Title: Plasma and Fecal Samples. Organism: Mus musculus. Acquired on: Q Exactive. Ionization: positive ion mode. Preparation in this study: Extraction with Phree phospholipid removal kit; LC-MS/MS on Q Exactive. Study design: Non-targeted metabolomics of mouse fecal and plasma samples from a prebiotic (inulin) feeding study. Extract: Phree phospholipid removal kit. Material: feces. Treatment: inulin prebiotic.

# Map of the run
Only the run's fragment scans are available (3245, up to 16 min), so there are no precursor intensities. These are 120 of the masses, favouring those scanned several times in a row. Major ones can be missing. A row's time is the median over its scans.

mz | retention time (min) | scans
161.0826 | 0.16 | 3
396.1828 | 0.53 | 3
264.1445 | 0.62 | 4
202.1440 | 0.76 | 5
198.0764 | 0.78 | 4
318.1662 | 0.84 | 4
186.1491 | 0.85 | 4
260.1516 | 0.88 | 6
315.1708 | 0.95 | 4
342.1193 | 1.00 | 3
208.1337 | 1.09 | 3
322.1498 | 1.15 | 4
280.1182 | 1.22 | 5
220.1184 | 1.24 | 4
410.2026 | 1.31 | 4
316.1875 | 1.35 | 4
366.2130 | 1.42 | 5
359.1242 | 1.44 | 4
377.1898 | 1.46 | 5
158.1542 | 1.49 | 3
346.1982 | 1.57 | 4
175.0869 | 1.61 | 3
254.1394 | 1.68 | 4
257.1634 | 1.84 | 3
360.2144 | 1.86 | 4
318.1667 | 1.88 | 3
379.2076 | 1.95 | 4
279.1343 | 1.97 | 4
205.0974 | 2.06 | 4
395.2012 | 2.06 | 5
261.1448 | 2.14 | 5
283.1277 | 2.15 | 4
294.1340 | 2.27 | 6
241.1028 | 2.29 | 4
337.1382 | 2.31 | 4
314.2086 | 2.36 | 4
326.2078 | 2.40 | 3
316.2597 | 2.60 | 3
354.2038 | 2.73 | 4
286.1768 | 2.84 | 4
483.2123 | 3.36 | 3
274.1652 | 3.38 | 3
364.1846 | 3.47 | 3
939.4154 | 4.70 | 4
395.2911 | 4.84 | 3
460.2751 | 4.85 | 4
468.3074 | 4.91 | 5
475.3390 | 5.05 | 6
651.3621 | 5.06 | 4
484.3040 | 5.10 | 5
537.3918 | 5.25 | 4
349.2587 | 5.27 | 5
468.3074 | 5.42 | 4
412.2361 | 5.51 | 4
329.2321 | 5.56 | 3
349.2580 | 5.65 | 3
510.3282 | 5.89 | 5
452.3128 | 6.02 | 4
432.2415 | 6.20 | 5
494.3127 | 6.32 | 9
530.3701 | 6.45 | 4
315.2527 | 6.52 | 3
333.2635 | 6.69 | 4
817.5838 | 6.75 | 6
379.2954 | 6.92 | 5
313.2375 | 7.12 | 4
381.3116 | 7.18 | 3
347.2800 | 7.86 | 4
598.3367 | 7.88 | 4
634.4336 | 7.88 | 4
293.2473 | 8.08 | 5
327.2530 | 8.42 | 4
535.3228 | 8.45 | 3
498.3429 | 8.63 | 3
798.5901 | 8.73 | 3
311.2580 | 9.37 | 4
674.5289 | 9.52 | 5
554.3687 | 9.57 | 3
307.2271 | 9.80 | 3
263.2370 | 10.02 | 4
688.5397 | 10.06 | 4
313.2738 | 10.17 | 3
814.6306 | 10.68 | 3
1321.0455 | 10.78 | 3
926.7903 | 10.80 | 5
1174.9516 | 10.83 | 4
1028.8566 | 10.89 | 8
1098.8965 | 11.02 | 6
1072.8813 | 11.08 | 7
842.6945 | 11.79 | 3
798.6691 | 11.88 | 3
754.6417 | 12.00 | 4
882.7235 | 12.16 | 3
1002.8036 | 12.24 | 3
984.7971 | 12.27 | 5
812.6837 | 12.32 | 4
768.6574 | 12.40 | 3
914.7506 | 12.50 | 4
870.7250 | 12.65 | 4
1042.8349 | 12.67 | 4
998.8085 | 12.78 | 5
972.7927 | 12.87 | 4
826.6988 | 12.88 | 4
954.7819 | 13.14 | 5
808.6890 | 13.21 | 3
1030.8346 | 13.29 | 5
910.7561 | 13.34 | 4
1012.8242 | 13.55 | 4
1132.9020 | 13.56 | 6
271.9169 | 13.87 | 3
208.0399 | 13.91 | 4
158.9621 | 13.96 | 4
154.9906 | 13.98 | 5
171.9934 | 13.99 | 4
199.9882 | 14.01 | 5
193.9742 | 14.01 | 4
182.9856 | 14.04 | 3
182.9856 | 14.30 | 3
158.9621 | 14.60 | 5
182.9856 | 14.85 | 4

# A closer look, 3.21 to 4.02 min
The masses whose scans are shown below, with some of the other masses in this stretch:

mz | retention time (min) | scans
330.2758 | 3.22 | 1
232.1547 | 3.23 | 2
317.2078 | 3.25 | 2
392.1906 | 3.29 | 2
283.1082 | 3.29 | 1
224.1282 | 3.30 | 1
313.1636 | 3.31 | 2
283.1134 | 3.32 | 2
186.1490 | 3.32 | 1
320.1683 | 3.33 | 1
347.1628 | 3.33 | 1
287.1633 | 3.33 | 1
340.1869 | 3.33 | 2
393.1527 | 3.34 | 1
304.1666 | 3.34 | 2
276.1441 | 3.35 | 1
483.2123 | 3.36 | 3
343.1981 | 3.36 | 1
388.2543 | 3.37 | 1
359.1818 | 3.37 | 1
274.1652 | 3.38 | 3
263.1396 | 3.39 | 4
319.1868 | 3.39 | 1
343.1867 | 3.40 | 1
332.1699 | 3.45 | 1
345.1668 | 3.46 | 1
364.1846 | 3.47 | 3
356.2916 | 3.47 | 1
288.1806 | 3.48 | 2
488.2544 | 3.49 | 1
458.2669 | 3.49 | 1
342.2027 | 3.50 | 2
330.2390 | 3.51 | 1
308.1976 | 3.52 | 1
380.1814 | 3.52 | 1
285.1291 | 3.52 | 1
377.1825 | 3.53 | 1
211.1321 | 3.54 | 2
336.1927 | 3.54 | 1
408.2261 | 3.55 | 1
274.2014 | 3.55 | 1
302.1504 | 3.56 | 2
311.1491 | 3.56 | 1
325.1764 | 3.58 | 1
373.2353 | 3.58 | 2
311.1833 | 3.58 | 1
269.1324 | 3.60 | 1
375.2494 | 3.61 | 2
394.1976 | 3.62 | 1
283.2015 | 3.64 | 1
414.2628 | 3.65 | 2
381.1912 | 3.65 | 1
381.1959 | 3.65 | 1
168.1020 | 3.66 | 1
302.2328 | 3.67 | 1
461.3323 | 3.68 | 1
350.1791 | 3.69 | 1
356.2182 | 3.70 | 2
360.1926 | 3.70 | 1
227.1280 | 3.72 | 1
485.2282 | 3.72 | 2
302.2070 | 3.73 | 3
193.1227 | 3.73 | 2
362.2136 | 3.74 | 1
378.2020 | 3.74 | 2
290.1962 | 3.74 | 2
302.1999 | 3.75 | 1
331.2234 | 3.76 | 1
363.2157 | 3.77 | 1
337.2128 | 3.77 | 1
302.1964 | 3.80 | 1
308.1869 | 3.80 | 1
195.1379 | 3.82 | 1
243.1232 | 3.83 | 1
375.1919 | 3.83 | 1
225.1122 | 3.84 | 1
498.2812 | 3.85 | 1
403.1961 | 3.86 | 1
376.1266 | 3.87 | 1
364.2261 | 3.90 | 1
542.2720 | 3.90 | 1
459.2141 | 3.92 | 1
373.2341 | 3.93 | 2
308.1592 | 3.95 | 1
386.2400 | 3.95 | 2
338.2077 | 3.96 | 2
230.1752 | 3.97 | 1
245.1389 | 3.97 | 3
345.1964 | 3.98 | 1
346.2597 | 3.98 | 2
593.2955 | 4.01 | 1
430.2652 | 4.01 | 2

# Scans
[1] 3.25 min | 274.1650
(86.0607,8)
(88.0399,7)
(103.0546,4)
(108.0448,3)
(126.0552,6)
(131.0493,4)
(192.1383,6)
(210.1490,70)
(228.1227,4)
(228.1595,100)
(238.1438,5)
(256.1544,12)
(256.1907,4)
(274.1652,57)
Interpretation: Likely formula C13H23NO5 ([M+H]+, ion C13H24NO5+). (p = 0.96).
Peaks: m/z 86.0607 C4H8NO+ | m/z 88.0399 C3H6NO2+ | m/z 126.0552 C6H8NO2+ | m/z 131.0493 C9H7O+ | m/z 192.1383 C12H18NO+ | m/z 210.1490 C12H20NO2+ (CH2O2 + H2O lost) | m/z 228.1595 C12H22NO3+ (CH2O2 lost) | m/z 238.1438 C13H20NO3+ (2 H2O lost) | m/z 256.1544 C13H22NO4+ (H2O lost) | m/z 274.1652 precursor

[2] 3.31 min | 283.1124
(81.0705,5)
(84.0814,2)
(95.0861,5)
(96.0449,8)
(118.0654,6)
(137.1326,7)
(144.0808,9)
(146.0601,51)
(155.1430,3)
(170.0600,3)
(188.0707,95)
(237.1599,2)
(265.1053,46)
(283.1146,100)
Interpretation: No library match. No confident formula. Fragments with one fitting formula: 144.0808 C10H10N+, 137.1326 C10H17+, 118.0654 C8H8N+, 96.0449 C5H6NO+, 95.0861 C7H11+.

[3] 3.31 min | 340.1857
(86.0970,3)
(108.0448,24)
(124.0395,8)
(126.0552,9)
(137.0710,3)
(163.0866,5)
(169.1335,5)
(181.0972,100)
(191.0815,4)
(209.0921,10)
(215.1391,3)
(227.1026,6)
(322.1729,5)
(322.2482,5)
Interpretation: Likely formula C16H25N3O5 ([M+H]+, ion C16H26N3O5+). (p = 0.76).
Peaks: m/z 108.0448 C6H6NO+ | m/z 124.0395 C6H6NO2+ | m/z 126.0552 C6H8NO2+ | m/z 163.0866 C9H11N2O+ | m/z 169.1335 C9H17N2O+ | m/z 181.0972 C9H13N2O2+ | m/z 191.0815 C10H11N2O2+ | m/z 209.0921 C10H13N2O3+ | m/z 227.1026 C10H15N2O4+

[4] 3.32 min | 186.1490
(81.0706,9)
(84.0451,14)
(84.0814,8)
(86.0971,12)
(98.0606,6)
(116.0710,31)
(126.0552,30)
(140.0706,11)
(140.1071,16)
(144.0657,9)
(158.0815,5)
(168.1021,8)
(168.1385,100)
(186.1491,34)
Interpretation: The ion is C10H20NO2+. Possibly formed in the source. (p = 1.00).
Peaks: m/z 81.0706 C6H9+ | m/z 84.0451 C4H6NO+ | m/z 84.0814 C5H10N+ | m/z 86.0971 C5H12N+ | m/z 98.0606 C5H8NO+ (C5H12O lost) | m/z 116.0710 C5H10NO2+ (C5H10 lost) | m/z 140.1071 C8H14NO+ (C2H6O lost) | m/z 168.1385 C10H18NO+ (H2O lost) | m/z 186.1491 precursor

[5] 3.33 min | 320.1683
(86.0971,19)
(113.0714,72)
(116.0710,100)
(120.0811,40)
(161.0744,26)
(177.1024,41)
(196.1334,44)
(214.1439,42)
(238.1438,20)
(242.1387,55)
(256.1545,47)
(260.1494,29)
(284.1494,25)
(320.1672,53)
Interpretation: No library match. No confident formula. Fragments with one fitting formula: 120.0811 C8H10N+, 116.0710 C5H10NO2+, 113.0714 C5H9N2O+, 86.0971 C5H12N+. Commonly read as 120.0811 (phenylalanine immonium), 86.0971 (leucine or isoleucine immonium), though other structures fit.

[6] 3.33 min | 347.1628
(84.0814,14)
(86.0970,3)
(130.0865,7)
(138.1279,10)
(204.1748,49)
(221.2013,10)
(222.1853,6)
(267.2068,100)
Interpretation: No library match. Formula candidates: C15H27N2O5S+, score 0.22. Mass differences fit SO3 to 267.2068. Fragments with one fitting formula: 138.1279 C9H16N+, 130.0865 C6H12NO2+, 84.0814 C5H10N+.

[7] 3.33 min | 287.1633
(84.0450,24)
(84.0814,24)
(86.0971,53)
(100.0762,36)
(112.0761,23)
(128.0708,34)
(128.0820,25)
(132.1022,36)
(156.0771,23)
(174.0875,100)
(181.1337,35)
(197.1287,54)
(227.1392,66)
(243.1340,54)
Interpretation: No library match. No confident formula. Fragments with one fitting formula: 128.0820 C5H10N3O+, 112.0761 C6H10NO+, 100.0762 C5H10NO+, 86.0971 C5H12N+, 84.0814 C5H10N+, 84.0450 C4H6NO+. Commonly read as 86.0971 (leucine or isoleucine immonium), 84.0814 (lysine or pipecolate immonium), 84.0450 (glutamate or glutamine fragment), though other structures fit.

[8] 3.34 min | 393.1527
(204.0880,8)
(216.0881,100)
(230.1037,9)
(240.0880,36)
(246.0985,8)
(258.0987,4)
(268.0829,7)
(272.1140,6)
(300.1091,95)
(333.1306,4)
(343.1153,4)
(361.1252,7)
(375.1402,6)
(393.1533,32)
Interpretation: Tentatively COC(=O)NC(C(=O)OC)C(O)Cc1c(C)nc2n(C)c3nc[nH]c3c(=O)n12 (C16H20N6O6, [M+H]+). (p = 0.67).
Peaks: m/z 300.1091 C14H14N5O3+ (C2H7NO3 lost) | m/z 361.1252 C15H17N6O5+ (CH4O lost) | m/z 375.1402 C16H19N6O5+ (H2O lost) | m/z 393.1533 precursor
Chance of each structure for C16H20N6O6 [M+H]+: COC(=O)NC(C(=O)OC)C(O)Cc1c(C)nc2n(C)c3nc[nH]c3c(=O)n12 (67%) | COC(=O)NC(CC(O)c1c(C)nc2n(C)c3nc[nH]c3c(=O)n12)C(=O)OC (in silico) (3%) | none of these (30%)

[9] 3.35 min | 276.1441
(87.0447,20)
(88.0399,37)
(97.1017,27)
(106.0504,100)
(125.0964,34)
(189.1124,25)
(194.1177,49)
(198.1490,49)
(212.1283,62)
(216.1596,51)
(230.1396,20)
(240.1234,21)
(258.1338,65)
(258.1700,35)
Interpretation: Likely formula C12H21NO6 ([M+H]+, ion C12H22NO6+). (p = 0.99).
Peaks: m/z 87.0447 C4H7O2+ | m/z 88.0399 C3H6NO2+ | m/z 97.1017 C7H13+ | m/z 106.0504 C3H8NO3+ | m/z 125.0964 C8H13O+ | m/z 189.1124 C9H17O4+ (C3H5NO2 lost) | m/z 194.1177 C11H16NO2+ | m/z 198.1490 C11H20NO2+ (CH2O4 lost) | m/z 212.1283 C11H18NO3+ (CH2O2 + H2O lost) | m/z 230.1396 C11H20NO4+ (CH2O2 lost) | m/z 240.1234 C12H18NO4+ (2 H2O lost) | m/z 258.1338 C12H20NO5+ (H2O lost)
Chance of each structure for C12H21NO6 [M+H]+: O=C(O)CCCCCCCC(=O)NC(CO)C(=O)O (in silico) (20%) | NC(COC(=O)CCCCCCCC(=O)O)C(=O)O (in silico) (4%) | none of these (76%)

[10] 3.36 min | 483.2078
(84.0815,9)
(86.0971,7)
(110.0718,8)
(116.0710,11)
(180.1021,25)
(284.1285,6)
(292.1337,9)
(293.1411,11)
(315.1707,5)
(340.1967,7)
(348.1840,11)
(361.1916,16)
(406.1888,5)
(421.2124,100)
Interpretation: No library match. No confident formula. Fragments with one fitting formula: 116.0710 C5H10NO2+, 86.0971 C5H12N+, 84.0815 C5H10N+.

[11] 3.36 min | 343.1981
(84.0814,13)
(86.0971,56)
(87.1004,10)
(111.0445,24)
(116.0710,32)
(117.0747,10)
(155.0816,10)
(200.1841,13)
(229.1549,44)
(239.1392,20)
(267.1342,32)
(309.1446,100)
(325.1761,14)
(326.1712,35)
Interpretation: Ion formula probably C15H27N4O5+. This scan alone may not settle the call. (p = 0.75).
Peaks: m/z 84.0814 C5H10N+ | m/z 86.0971 C5H12N+ | m/z 111.0445 C6H7O2+ | m/z 116.0710 C5H10NO2+ | m/z 155.0816 C7H11N2O2+ | m/z 229.1549 C11H21N2O3+ | m/z 239.1392 C12H19N2O3+ | m/z 267.1342 C13H19N2O4+ (C2H8N2O lost) | m/z 326.1712 C15H24N3O5+ (NH3 lost)

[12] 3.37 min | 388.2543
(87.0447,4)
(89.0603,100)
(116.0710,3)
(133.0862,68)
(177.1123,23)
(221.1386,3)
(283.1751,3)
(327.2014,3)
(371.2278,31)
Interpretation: C16H34O9, seen as [M+NH4]+; assigned to Octaethylene glycol, OCCOCCOCCOCCOCCOCCOCCOCCO. (p = 0.91).
Peaks: m/z 89.0603 C4H9O2+ from *CCOCCO | m/z 133.0862 C6H13O3+ from *CCOCCOCCO | m/z 177.1123 C8H17O4+ from *CCOCCOCCOCCO | m/z 371.2278 C16H35O9+ (NH3 lost)
Chance of each structure for C16H34O9 [M+NH4]+: Octaethylene glycol, OCCOCCOCCOCCOCCOCCOCCOCCO (91%) | none of these (9%)

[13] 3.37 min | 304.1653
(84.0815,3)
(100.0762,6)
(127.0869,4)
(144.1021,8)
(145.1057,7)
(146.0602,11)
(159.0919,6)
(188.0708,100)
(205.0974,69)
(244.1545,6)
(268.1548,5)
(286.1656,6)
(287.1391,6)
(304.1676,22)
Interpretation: The ion is C16H22N3O3+. (p = 1.00).
Peaks: m/z 100.0762 C5H10NO+ | m/z 127.0869 C6H11N2O+ | m/z 144.1021 C7H14NO2+ | m/z 146.0602 C9H8NO+ | m/z 159.0919 C10H11N2+ | m/z 188.0708 C11H10NO2+ | m/z 205.0974 C11H13N2O2+ (C5H9NO lost) | m/z 287.1391 C16H19N2O3+ (NH3 lost) | m/z 304.1676 precursor

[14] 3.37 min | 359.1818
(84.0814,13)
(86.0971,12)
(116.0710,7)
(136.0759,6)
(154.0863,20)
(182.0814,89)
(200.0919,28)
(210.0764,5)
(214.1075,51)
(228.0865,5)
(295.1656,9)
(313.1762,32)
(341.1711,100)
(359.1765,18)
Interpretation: Ion formula probably C16H27N2O7+. (p = 0.54).
Peaks: m/z 84.0814 C5H10N+ | m/z 86.0971 C5H12N+ | m/z 116.0710 C5H10NO2+ | m/z 136.0759 C8H10NO+ | m/z 154.0863 C8H12NO2+ | m/z 182.0814 C9H12NO3+ | m/z 200.0919 C9H14NO4+ | m/z 210.0764 C10H12NO4+ | m/z 214.1075 C10H16NO4+ | m/z 228.0865 C10H14NO5+ | m/z 295.1656 C15H23N2O4+ (CH2O2 + H2O lost) | m/z 313.1762 C15H25N2O5+ (CH2O2 lost) | m/z 341.1711 C16H25N2O6+ (H2O lost)

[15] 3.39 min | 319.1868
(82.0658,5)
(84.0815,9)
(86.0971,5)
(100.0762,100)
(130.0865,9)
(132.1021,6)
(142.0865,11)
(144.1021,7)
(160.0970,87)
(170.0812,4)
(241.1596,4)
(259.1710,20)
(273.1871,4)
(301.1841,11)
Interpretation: The ion is C14H27N2O6+. (p = 0.92).
Peaks: m/z 82.0658 C5H8N+ | m/z 84.0815 C5H10N+ | m/z 86.0971 C5H12N+ | m/z 100.0762 C5H10NO+ | m/z 130.0865 C6H12NO2+ | m/z 132.1021 C6H14NO2+ | m/z 142.0865 C7H12NO2+ | m/z 144.1021 C7H14NO2+ | m/z 160.0970 C7H14NO3+

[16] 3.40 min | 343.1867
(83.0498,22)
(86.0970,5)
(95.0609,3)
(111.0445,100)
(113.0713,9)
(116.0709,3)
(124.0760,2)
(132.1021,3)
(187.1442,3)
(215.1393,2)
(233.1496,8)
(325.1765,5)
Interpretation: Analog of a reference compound (CC(C)C(NC(=O)CNCc1ccc(CO)o1)C(=O)O); mass difference +58.0419, +C3H6O. That gives C16H26N2O6 ([M+H]+). Treat the relationship as a lead only.
Peaks: m/z 83.0498 C5H7O+ | m/z 111.0445 C6H7O2+ | m/z 187.1442 C9H19N2O2+ | m/z 215.1393 C10H19N2O3+ | m/z 233.1496 C10H21N2O4+ | m/z 325.1765 C16H25N2O5+ (H2O lost)

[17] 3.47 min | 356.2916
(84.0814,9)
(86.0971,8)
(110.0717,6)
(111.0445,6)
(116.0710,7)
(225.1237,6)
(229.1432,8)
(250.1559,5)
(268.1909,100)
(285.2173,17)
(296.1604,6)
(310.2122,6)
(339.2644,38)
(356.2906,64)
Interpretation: Ion formula probably C19H38N3O3+. (p = 0.88).
Peaks: m/z 84.0814 C5H10N+ | m/z 86.0971 C5H12N+ | m/z 110.0717 C5H8N3+ | m/z 111.0445 C6H7O2+ | m/z 116.0710 C5H10NO2+ | m/z 268.1909 C15H26NO3+ (C4H12N2 lost) | m/z 285.2173 C15H29N2O3+ (C4H9N lost) | m/z 339.2644 C19H35N2O3+ (NH3 lost) | m/z 356.2906 precursor

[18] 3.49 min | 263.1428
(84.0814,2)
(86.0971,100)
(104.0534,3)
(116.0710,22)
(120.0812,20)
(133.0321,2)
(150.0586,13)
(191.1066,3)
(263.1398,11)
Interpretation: Leu-met, C11H22N2O3S, [M+H]+, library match (level 2). SMILES CSCCC(NC(=O)C(N)CC(C)C)C(=O)O The isomer H-Ile-Met-OH (CCC(C)C(N)C(=O)NC(CCSC)C(=O)O) fits about as well.
Peaks: m/z 84.0814 C5H10N+ | m/z 86.0971 C5H12N+ | m/z 104.0534 C4H10NS+ | m/z 116.0710 C5H10NO2+ | m/z 120.0812 C8H10N+ | m/z 133.0321 C5H9O2S+ | m/z 150.0586 C5H12NO2S+

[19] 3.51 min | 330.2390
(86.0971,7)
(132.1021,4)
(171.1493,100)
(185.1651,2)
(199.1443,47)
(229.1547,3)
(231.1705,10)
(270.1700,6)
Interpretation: Likely formula C16H31N3O4 ([M+H]+, ion C16H32N3O4+). (p = 0.99).
Peaks: m/z 86.0971 C5H12N+ | m/z 132.1021 C6H14NO2+ | m/z 171.1493 C9H19N2O+ | m/z 199.1443 C10H19N2O2+ | m/z 231.1705 C11H23N2O3+ (C5H9NO lost) | m/z 270.1700 C14H24NO4+ (C2H8N2 lost)
Chance of each structure for C16H31N3O4 [M+H]+: Val-Val-Ile, CCC(C)C(NC(=O)C(NC(=O)C(N)C(C)C)C(C)C)C(=O)O (25%) | Val-Val-Leu, CC(C)CC(NC(=O)C(NC(=O)C(N)C(C)C)C(C)C)C(=O)O (16%) | none of these (59%)

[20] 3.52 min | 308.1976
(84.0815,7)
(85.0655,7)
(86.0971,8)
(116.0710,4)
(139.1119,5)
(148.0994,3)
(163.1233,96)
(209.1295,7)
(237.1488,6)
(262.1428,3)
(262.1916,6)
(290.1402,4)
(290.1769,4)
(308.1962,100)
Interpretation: Likely formula C16H25N3O3 ([M+H]+, ion C16H26N3O3+). (p = 0.77).
Peaks: m/z 84.0815 C5H10N+ | m/z 85.0655 C5H9O+ | m/z 86.0971 C5H12N+ | m/z 116.0710 C5H10NO2+ | m/z 139.1119 C9H15O+ | m/z 163.1233 C10H15N2+ | m/z 209.1295 C11H17N2O2+ (C5H9NO lost) | m/z 237.1488 C14H21O3+ (C2H5N3 lost) | m/z 262.1916 C15H24N3O+ (CH2O2 lost) | m/z 308.1962 precursor

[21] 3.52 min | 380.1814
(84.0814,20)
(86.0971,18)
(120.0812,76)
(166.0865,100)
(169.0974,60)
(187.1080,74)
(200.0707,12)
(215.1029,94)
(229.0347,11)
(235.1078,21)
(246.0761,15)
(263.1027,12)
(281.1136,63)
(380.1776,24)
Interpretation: Likely formula C18H25N3O6 ([M+H]+, ion C18H26N3O6+). (p = 0.98).
Peaks: m/z 84.0814 C5H10N+ | m/z 86.0971 C5H12N+ | m/z 120.0812 C8H10N+ | m/z 166.0865 C9H12NO2+ | m/z 169.0974 C8H13N2O2+ | m/z 187.1080 C8H15N2O3+ | m/z 200.0707 C12H10NO2+ | m/z 215.1029 C9H15N2O4+ | m/z 235.1078 C12H15N2O3+ | m/z 246.0761 C13H12NO4+ | m/z 263.1027 C13H15N2O4+ | m/z 281.1136 C13H17N2O5+ (C5H9NO lost)
Chance of each structure for C18H25N3O6 [M+H]+: Val-Asp-Phe, CC(C)C(N)C(=O)NC(CC(=O)O)C(=O)NC(Cc1ccccc1)C(=O)O (43%) | none of these (57%)

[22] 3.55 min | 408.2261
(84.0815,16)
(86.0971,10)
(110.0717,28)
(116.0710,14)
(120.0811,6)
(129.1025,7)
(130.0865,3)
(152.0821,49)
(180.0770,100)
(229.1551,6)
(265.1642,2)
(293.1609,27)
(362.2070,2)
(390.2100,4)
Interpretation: Likely formula C19H29N5O5 ([M+H]+, ion C19H30N5O5+). (p = 0.99).
Peaks: m/z 84.0815 C5H10N+ | m/z 86.0971 C5H12N+ | m/z 110.0717 C5H8N3+ | m/z 116.0710 C5H10NO2+ | m/z 120.0811 C8H10N+ | m/z 129.1025 C6H13N2O+ | m/z 152.0821 C7H10N3O+ | m/z 180.0770 C8H10N3O2+ | m/z 229.1551 C11H21N2O3+ | m/z 293.1609 C14H21N4O3+
Chance of each structure for C19H29N5O5 [M+H]+: CC(=O)NC(Cc1cnc[nH]1)C(=O)NC(CC(C)C)C(=O)N1CCCC1C(=O)O (in silico) (13%) | CCC(C)C(NC(=O)C(Cc1cnc[nH]1)NC(C)=O)C(=O)N1CCCC1C(=O)O (in silico) (6%) | none of these (81%)

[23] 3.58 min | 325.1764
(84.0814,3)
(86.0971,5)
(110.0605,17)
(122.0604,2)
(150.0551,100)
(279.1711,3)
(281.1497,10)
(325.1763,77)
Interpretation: Ion formula probably C16H25N2O5+. This ion alone may not settle the call. (p = 0.76).
Peaks: m/z 86.0971 C5H12N+ | m/z 110.0605 C6H8NO+ | m/z 150.0551 C8H8NO2+ | m/z 281.1497 C14H21N2O4+ (C2H4O lost) | m/z 325.1763 precursor

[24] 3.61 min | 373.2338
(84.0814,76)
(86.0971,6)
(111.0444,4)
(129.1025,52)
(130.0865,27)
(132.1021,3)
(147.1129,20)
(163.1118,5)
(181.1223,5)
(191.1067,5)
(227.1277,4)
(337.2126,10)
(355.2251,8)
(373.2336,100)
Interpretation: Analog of Lys-C9:0 (CCCCCCCCC(=O)NC(CCCCN)C(=O)O); mass difference +86.0004, +C3H2O3. Likely C18H32N2O6, observed as [M+H]+. The link is tentative.
Peaks: m/z 84.0814 C5H10N+ | m/z 129.1025 C6H13N2O+ | m/z 130.0865 C6H12NO2+ | m/z 147.1129 C6H15N2O2+ | m/z 227.1277 C12H19O4+ | m/z 337.2126 C18H29N2O4+ (2 H2O lost) | m/z 355.2251 C18H31N2O5+ (H2O lost) | m/z 373.2336 precursor

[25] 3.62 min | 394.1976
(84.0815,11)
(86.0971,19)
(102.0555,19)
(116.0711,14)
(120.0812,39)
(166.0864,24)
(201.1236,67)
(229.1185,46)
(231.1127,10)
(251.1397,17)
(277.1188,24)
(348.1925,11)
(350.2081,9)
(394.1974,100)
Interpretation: [M+H]+ of C19H27N3O6: Glu-Val-Phe, CC(C)C(NC(=O)C(N)CCC(=O)O)C(=O)NC(Cc1ccccc1)C(=O)O, or an isomer much like it. (p = 0.91).
Peaks: m/z 84.0815 C5H10N+ | m/z 86.0971 C5H12N+ | m/z 102.0555 C4H8NO2+ | m/z 116.0711 C5H10NO2+ | m/z 120.0812 C8H10N+ | m/z 166.0864 C9H12NO2+ | m/z 201.1236 C9H17N2O3+ | m/z 229.1185 C10H17N2O4+ | m/z 231.1127 C13H15N2O2+ | m/z 251.1397 C13H19N2O3+ | m/z 277.1188 C14H17N2O4+ | m/z 348.1925 C18H26N3O4+ (CH2O2 lost) | m/z 350.2081 C18H28N3O4+ (CO2 lost) | m/z 394.1974 precursor

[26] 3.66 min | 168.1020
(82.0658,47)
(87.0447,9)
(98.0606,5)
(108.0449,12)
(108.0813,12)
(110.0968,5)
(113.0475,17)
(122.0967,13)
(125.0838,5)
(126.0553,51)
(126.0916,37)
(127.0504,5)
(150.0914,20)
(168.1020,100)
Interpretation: The ion is C9H14NO2+. (p = 0.92).
Peaks: m/z 82.0658 C5H8N+ (C4H6O2 lost) | m/z 87.0447 C4H7O2+ (C5H7N lost) | m/z 98.0606 C5H8NO+ (C4H6O lost) | m/z 108.0449 C6H6NO+ (C3H8O lost) | m/z 108.0813 C7H10N+ (C2H4O2 lost) | m/z 110.0968 C7H12N+ (C2H2O2 lost) | m/z 122.0967 C8H12N+ (CH2O2 lost) | m/z 126.0553 C6H8NO2+ (C3H6 lost) | m/z 126.0916 C7H12NO+ (C2H2O lost) | m/z 150.0914 C9H12NO+ (H2O lost) | m/z 168.1020 precursor

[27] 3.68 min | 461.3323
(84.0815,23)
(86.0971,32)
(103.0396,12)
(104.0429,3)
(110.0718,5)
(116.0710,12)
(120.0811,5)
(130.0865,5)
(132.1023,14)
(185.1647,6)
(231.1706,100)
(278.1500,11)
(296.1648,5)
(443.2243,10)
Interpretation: The ion is C22H45N4O6+. (p = 1.00). Class: Carboxylic acids and derivatives.
Peaks: m/z 84.0815 C5H10N+ | m/z 86.0971 C5H12N+ | m/z 103.0396 C4H7O3+ | m/z 110.0718 C5H8N3+ | m/z 116.0710 C5H10NO2+ | m/z 120.0811 C8H10N+ | m/z 130.0865 C6H12NO2+ | m/z 132.1023 C6H14NO2+ | m/z 185.1647 C10H21N2O+ | m/z 231.1706 C11H23N2O3+

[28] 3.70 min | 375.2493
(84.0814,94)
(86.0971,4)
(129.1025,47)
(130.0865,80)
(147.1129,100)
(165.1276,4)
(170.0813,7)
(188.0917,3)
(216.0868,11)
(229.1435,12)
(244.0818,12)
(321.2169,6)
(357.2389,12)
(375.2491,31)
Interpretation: Level 3: related to the [M+H]+ ion of 3-hydroxydecanoyl lysine, CCCCCCCC(O)CC(=O)NC(CCCCN)C(=O)O, with +C2H2O2 (+58.0055 Da). Likely C18H34N2O6, observed as [M+H]+. The formula is firmer than the structure.
Peaks: m/z 84.0814 C5H10N+ | m/z 129.1025 C6H13N2O+ | m/z 130.0865 C6H12NO2+ | m/z 147.1129 C6H15N2O2+ | m/z 170.0813 C8H12NO3+ | m/z 188.0917 C8H14NO4+ | m/z 321.2169 C18H29N2O3+ (3 H2O lost) | m/z 357.2389 C18H33N2O5+ (H2O lost) | m/z 375.2491 precursor

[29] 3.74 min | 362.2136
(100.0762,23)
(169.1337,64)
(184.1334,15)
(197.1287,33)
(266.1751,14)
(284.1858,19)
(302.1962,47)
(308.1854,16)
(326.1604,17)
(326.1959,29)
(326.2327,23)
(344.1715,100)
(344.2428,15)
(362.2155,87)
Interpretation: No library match. No confident formula. Fragments with one fitting formula: 100.0762 C5H10NO+.

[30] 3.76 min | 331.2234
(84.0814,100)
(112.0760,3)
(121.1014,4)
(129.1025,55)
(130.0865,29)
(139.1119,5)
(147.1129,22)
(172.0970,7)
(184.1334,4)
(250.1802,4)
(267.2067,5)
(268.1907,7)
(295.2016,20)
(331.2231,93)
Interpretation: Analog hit: Lys-C9:0 | CCCCCCCCC(=O)NC(CCCCN)C(=O)O | [M+H]+ | delta +43.9898 | +CO2. Formula C16H30N2O5, [M+H]+. Likely change: a carboxyl group added. The formula is firmer than the structure.
Peaks: m/z 84.0814 C5H10N+ | m/z 112.0760 C6H10NO+ | m/z 129.1025 C6H13N2O+ | m/z 130.0865 C6H12NO2+ | m/z 147.1129 C6H15N2O2+ | m/z 184.1334 C10H18NO2+ | m/z 268.1907 C15H26NO3+ (CH5NO2 lost) | m/z 295.2016 C16H27N2O3+ (2 H2O lost) | m/z 331.2231 precursor

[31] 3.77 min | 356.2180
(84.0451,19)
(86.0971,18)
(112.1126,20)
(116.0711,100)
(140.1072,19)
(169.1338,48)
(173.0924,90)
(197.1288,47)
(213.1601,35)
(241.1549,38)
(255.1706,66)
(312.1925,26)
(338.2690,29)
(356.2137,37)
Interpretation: Ion formula probably C17H30N3O5+. (p = 0.54).
Peaks: m/z 84.0451 C4H6NO+ | m/z 86.0971 C5H12N+ | m/z 112.1126 C7H14N+ | m/z 116.0711 C5H10NO2+ | m/z 140.1072 C8H14NO+ | m/z 169.1338 C9H17N2O+ | m/z 173.0924 C7H13N2O3+ | m/z 197.1288 C10H17N2O2+ | m/z 213.1601 C11H21N2O2+ | m/z 241.1549 C12H21N2O3+ | m/z 255.1706 C13H23N2O3+ | m/z 312.1925 C15H26N3O4+ (C2H4O lost)

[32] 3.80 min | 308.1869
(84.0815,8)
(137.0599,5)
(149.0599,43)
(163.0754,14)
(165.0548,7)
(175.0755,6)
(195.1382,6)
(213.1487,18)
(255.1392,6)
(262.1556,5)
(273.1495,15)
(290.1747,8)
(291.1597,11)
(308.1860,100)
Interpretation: Likely formula C17H25NO4 ([M+H]+, ion C17H26NO4+). (p = 0.81).
Peaks: m/z 84.0815 C5H10N+ | m/z 137.0599 C8H9O2+ | m/z 149.0599 C9H9O2+ | m/z 163.0754 C10H11O2+ | m/z 165.0548 C9H9O3+ | m/z 175.0755 C11H11O2+ | m/z 195.1382 C12H19O2+ | m/z 213.1487 C12H21O3+ (C5H5NO lost) | m/z 255.1392 C17H19O2+ (2 H2O + NH3 lost) | m/z 273.1495 C17H21O3+ (H2O + NH3 lost) | m/z 290.1747 C17H24NO3+ (H2O lost) | m/z 291.1597 C17H23O4+ (NH3 lost) | m/z 308.1860 precursor
Chance of each structure for C17H25NO4 [M+H]+: O=C(O)CCCCCCCC1NCCc2cc(O)c(O)cc21 (43%) | NCC1OC(C2CCCOCCC2)Cc2c1ccc(O)c2O (6%) | CCC1CCCC(C2Cc3c(ccc(O)c3O)C(CN)O2)O1 (5%) | NCC1OC(C2CCCC(CO)C2)Cc2c1ccc(O)c2O (4%) | none of these (42%)

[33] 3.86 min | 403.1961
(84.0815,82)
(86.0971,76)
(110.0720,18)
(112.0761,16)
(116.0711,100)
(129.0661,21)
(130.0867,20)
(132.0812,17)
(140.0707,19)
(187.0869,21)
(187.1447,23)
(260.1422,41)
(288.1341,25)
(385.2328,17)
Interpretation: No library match. No confident formula. Fragments with one fitting formula: 132.0812 C9H10N+, 130.0867 C6H12NO2+, 129.0661 C5H9N2O2+, 116.0711 C5H10NO2+, 112.0761 C6H10NO+, 86.0971 C5H12N+, 84.0815 C5H10N+. Commonly read as 86.0971 (leucine or isoleucine immonium), 84.0815 (lysine or pipecolate immonium), though other structures fit.

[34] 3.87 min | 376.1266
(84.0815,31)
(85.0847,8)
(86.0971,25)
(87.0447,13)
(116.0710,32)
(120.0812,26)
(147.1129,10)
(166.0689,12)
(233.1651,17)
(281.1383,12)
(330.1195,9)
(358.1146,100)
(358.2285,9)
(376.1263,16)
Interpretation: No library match. No confident formula. Fragments with one fitting formula: 147.1129 C6H15N2O2+, 120.0812 C8H10N+, 116.0710 C5H10NO2+, 87.0447 C4H7O2+, 86.0971 C5H12N+, 84.0815 C5H10N+. Commonly read as 120.0812 (phenylalanine immonium), 86.0971 (leucine or isoleucine immonium), 84.0815 (lysine or pipecolate immonium), though other structures fit.

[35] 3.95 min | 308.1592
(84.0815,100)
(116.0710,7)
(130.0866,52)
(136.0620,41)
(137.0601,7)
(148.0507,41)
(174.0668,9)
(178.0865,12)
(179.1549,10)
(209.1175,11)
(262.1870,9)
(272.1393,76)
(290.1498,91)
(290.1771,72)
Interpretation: Ion formula probably C15H22N3O4+. This scan alone may not settle the call. (p = 0.59).
Peaks: m/z 84.0815 C5H10N+ | m/z 116.0710 C5H10NO2+ | m/z 130.0866 C6H12NO2+ | m/z 137.0601 C8H9O2+ | m/z 148.0507 C7H6N3O+ | m/z 174.0668 C9H8N3O+ | m/z 178.0865 C10H12NO2+ | m/z 179.1549 C11H19N2+ | m/z 209.1175 C12H17O3+ (C3H5N3O lost) | m/z 272.1393 C15H18N3O2+ (2 H2O lost) | m/z 290.1498 C15H20N3O3+ (H2O lost)

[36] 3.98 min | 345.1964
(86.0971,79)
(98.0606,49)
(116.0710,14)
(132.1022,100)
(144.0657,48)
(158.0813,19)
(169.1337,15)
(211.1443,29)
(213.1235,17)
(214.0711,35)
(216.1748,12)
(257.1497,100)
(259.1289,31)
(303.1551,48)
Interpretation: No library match. No confident formula. Fragments with one fitting formula: 144.0657 C6H10NO3+, 132.1022 C6H14NO2+, 116.0710 C5H10NO2+, 98.0606 C5H8NO+, 86.0971 C5H12N+. Commonly read as 86.0971 (leucine or isoleucine immonium), though other structures fit.

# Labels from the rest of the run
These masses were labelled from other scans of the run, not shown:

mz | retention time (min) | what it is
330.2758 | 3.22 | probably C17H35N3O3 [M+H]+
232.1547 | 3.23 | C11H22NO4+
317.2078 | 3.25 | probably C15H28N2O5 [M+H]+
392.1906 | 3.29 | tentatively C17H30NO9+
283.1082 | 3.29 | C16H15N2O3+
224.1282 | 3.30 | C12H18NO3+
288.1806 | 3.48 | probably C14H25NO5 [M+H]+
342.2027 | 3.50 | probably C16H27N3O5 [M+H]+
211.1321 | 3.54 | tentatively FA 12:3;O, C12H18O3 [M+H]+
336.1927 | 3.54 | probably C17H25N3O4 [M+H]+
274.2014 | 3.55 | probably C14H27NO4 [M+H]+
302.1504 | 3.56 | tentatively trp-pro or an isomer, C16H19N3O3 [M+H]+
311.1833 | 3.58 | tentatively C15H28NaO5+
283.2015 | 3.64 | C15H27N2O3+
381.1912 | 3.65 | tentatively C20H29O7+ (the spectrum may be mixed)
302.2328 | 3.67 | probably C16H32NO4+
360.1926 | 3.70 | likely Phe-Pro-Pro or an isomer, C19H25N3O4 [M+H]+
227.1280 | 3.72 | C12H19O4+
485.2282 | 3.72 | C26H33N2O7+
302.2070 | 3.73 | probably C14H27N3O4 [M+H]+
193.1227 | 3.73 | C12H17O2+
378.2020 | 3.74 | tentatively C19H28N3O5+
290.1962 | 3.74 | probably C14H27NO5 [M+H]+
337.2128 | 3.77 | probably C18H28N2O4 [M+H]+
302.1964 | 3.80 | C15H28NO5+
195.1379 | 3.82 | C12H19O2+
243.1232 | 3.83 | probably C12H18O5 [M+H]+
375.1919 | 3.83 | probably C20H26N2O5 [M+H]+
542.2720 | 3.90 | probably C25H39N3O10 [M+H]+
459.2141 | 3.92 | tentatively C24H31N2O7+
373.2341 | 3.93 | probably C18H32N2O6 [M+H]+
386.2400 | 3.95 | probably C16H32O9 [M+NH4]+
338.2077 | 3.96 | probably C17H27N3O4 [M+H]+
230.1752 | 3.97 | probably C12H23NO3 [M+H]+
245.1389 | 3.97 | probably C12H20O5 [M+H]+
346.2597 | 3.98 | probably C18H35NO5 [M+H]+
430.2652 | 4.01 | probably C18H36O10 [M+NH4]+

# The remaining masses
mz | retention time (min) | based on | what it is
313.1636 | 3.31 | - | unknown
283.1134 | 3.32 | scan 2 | unknown
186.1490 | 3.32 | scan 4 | C10H20NO2+
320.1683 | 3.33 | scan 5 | unknown
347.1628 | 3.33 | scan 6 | unknown
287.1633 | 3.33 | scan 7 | unknown
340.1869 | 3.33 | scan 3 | probably C16H25N3O5 [M+H]+
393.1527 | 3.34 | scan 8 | tentatively COC(=O)NC(C(=O)OC)C(O)Cc1c(C)nc2n(C)c3nc[nH]c3c(=O)n12, C16H20N6O6 [M+H]+
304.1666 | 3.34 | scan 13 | C16H22N3O3+
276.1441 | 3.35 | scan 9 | probably C12H21NO6 [M+H]+
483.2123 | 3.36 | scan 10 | unknown
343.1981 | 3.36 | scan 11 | tentatively C15H27N4O5+
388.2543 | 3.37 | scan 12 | Octaethylene glycol, C16H34O9 [M+NH4]+, usually a lab contaminant
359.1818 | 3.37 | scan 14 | tentatively C16H27N2O7+
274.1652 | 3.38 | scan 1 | probably C13H23NO5 [M+H]+
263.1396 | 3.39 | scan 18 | putatively Leu-met or an isomer, C11H22N2O3S [M+H]+
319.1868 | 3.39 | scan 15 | C14H27N2O6+
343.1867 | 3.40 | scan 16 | probably C16H26N2O6 [M+H]+
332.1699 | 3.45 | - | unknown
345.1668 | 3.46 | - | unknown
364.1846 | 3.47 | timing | probably [M+Na]+ of the molecule that gives 342.2027 (C16H27N3O5)
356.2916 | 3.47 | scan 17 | tentatively C19H38N3O3+
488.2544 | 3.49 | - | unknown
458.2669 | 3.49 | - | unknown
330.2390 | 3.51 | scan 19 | probably C16H31N3O4 [M+H]+
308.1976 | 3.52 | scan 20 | probably C16H25N3O3 [M+H]+
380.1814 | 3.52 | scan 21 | probably C18H25N3O6 [M+H]+
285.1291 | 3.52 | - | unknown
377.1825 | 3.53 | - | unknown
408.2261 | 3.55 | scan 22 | probably C19H29N5O5 [M+H]+
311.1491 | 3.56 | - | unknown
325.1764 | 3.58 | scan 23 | tentatively C16H25N2O5+
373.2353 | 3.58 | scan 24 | probably C18H32N2O6 [M+H]+
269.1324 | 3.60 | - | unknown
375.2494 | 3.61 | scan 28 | probably C18H34N2O6 [M+H]+
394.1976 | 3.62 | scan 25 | Glu-Val-Phe or an isomer, C19H27N3O6 [M+H]+
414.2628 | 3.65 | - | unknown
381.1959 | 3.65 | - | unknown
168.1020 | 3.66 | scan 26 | C9H14NO2+
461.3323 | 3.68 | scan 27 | C22H45N4O6+
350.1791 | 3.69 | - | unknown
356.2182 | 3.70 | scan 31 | tentatively C17H30N3O5+
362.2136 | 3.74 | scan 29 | unknown
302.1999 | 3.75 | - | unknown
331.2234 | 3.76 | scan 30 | probably C16H30N2O5 [M+H]+
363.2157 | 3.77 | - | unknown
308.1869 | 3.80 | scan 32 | probably C17H25NO4 [M+H]+
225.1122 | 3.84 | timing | probably [M+H-H2O]+ of the molecule that gives 243.1232 (C12H18O5)
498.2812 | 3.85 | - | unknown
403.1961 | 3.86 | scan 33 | unknown
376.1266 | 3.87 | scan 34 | unknown
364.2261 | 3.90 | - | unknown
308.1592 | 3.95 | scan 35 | tentatively C15H22N3O4+
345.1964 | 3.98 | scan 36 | unknown
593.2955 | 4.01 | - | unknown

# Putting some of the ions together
- At 3.50 min, 2 masses probably come from one molecule, C16H27N3O5: 342.2027 [M+H]+ and 364.1846 [M+Na]+.
- At 3.83 min, 2 masses probably come from one molecule, C12H18O5: 243.1232 [M+H]+ and 225.1122 [M+H-H2O]+.